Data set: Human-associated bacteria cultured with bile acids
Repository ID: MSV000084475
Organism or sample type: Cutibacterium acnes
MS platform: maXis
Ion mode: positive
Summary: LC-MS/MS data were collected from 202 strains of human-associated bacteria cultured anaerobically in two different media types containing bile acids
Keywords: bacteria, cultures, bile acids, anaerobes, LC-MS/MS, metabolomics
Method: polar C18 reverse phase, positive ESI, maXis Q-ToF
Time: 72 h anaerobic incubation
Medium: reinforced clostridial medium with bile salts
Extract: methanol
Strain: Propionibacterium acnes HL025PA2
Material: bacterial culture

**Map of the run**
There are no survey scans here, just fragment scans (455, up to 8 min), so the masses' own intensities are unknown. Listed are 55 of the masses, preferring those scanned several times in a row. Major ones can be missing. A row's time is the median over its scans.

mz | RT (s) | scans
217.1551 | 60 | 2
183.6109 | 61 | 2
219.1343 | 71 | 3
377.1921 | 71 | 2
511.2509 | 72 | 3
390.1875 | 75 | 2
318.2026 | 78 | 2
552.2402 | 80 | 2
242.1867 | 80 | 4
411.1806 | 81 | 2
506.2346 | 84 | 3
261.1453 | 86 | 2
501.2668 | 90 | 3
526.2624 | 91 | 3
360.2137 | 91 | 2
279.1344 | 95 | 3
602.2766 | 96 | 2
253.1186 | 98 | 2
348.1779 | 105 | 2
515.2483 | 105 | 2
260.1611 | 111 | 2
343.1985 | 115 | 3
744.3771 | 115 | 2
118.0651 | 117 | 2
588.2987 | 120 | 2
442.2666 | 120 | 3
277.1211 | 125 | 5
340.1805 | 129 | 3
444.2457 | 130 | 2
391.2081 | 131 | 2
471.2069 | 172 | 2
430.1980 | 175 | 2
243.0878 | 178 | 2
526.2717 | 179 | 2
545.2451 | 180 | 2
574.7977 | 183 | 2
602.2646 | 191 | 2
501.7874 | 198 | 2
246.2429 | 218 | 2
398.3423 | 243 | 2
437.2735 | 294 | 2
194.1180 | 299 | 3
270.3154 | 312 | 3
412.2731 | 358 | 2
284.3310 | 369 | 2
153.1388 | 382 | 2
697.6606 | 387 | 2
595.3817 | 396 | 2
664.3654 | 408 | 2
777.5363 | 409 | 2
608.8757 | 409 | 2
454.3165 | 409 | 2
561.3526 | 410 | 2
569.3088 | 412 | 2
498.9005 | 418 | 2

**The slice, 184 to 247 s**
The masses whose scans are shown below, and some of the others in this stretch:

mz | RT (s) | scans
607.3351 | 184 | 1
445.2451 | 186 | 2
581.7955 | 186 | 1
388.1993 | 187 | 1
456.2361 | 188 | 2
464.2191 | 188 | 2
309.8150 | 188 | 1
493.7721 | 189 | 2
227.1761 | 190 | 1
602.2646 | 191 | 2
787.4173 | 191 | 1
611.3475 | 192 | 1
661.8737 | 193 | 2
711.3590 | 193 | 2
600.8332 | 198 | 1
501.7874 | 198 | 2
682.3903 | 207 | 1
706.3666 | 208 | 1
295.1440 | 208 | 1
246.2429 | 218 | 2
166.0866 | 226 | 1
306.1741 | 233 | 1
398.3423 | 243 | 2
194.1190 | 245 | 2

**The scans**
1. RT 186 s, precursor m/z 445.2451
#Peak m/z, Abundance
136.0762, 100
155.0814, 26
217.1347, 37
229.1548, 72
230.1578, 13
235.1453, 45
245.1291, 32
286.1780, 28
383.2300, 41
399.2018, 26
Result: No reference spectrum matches. Candidate ion formulas, none certain: C23H33N4O5+, score 0.17. Losses from the precursor: C2H6O to 399.2018. Small ions: 136.0762 C8H10NO+. Possible markers: 136.0762 (tyrosine immonium).

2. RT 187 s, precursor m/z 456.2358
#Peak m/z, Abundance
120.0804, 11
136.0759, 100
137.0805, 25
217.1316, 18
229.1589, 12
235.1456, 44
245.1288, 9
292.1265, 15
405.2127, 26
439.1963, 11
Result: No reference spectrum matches. Formula: undetermined. Small ions: 136.0759 C8H10NO+, 120.0804 C8H10N+. Possible markers: 136.0759 (tyrosine immonium).

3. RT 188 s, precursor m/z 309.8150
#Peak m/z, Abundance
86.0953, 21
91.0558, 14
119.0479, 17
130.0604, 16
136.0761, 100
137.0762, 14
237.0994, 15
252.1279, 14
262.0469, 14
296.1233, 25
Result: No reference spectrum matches. Formula: undetermined.

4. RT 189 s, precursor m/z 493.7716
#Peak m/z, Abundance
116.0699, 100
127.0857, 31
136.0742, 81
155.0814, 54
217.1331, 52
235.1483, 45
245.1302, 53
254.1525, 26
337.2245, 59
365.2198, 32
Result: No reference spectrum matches. Formula: undetermined. Small ions: 116.0699 C5H10NO2+.

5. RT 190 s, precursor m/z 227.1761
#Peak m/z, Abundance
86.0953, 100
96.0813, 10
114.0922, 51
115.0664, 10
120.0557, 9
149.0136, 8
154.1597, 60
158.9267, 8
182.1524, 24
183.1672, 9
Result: Best ion formula, uncertain: C12H23N2O2+.

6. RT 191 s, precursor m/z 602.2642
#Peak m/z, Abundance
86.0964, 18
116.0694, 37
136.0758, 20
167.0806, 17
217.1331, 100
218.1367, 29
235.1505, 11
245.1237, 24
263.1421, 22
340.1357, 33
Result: C29H40N5O7S+; most likely C29H39N5O7S as [M+H]+. No structure assigned. This scan alone may not settle the call. Confidence 0.90.
Chance of each structure for C29H39N5O7S [M+H]+:
CSCCC(NC(=O)C1CCC(=O)N1)C(=O)N1CCCC1C(=O)NC(Cc1ccccc1)C(=O)N1CCCC1C(=O)O (in silico) 18%
other 82%
Peak formulas, by exact mass:
m/z 86.0964 C5H12N+
m/z 136.0758 C8H10NO+
m/z 167.0806 C8H11N2O2+
m/z 217.1331 C13H17N2O+
m/z 235.1505 C15H23S+
m/z 245.1237 C9H17N4O4+
m/z 340.1357 C20H22NO2S+

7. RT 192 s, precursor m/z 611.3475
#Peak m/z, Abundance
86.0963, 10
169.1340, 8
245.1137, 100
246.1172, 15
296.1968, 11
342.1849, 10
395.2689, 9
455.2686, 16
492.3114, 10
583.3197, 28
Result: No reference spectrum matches. Formula: undetermined. Small ions: 169.1340 C9H17N2O+, 86.0963 C5H12N+.

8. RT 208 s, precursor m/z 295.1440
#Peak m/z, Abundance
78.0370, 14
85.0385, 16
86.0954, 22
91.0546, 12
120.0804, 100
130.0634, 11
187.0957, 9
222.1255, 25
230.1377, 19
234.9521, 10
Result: C18H19N2O2+; most likely C18H18N2O2 as [M+H]+. No structure assigned. Confidence 0.76.
Peak formulas, by exact mass:
m/z 86.0954 C5H12N+
m/z 91.0546 C7H7+
m/z 120.0804 C8H10N+

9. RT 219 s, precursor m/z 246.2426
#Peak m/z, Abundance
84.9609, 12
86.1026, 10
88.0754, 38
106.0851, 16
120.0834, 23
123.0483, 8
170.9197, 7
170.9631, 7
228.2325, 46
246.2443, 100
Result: Composition C14H32NO2+; not identified further.

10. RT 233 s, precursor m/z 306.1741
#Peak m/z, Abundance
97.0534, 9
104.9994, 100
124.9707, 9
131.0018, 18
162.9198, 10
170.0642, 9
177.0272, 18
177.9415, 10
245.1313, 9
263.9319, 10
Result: Best ion formula, uncertain: C14H28NO4S+. This scan alone may not settle the call.

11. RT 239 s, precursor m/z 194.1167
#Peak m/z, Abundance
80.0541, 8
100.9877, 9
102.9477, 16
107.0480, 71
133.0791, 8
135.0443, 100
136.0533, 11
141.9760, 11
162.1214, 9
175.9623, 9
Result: Composition C11H16NO2+; not identified further. This scan alone may not settle the call.

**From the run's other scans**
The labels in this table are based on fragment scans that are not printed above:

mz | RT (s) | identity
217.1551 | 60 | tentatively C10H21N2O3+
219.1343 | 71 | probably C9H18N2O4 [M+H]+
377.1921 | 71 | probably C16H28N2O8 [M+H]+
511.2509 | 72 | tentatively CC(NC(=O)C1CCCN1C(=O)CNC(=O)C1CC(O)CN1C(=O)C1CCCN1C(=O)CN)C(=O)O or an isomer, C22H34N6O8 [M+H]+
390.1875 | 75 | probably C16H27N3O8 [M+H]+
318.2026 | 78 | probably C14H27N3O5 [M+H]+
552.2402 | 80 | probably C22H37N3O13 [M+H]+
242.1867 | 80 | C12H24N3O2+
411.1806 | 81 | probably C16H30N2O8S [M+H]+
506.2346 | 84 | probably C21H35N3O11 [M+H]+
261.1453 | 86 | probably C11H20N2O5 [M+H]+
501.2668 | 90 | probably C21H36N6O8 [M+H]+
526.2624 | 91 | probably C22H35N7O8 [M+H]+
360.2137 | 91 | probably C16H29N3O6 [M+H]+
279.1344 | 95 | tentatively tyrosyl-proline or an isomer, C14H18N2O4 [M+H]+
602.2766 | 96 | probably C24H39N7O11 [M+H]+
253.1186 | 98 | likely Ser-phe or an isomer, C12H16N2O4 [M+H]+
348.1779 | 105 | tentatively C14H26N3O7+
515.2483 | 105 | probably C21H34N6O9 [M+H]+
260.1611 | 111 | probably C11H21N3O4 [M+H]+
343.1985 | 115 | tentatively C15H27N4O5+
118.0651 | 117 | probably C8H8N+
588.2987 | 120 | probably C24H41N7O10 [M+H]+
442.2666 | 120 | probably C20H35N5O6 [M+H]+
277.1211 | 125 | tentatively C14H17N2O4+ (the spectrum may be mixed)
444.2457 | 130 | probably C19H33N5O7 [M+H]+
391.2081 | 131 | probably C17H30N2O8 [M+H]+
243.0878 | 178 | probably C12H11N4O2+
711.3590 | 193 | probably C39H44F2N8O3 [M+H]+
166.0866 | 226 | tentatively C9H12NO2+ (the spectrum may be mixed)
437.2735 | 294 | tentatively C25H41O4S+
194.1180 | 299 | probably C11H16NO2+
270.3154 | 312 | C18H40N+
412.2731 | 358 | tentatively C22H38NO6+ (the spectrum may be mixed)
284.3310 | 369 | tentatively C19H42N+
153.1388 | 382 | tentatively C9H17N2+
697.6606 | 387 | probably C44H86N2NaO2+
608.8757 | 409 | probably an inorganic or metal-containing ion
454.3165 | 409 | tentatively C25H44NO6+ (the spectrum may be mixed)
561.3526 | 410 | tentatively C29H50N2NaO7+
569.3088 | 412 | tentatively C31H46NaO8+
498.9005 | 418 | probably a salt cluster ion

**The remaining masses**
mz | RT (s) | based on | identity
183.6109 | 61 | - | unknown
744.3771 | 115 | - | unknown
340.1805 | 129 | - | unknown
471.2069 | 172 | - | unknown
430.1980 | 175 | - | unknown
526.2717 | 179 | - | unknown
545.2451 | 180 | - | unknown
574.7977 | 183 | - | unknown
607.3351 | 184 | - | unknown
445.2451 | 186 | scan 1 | unknown
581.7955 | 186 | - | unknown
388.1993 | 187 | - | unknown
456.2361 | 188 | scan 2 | unknown
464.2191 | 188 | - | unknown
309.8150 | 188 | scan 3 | unknown
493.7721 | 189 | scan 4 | unknown
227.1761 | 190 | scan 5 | tentatively C12H23N2O2+
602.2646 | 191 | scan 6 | probably C29H39N5O7S [M+H]+
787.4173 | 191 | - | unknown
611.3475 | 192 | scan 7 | unknown
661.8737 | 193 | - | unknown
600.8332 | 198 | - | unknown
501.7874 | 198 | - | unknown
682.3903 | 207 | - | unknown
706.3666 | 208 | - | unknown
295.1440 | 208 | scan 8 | probably C18H18N2O2 [M+H]+
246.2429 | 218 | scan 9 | probably C14H32NO2+
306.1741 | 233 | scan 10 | tentatively C14H28NO4S+
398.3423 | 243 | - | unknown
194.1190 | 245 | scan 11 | probably C11H16NO2+
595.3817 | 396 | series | probably a PEG-type polymer or detergent, in a series with steps of C2H4O
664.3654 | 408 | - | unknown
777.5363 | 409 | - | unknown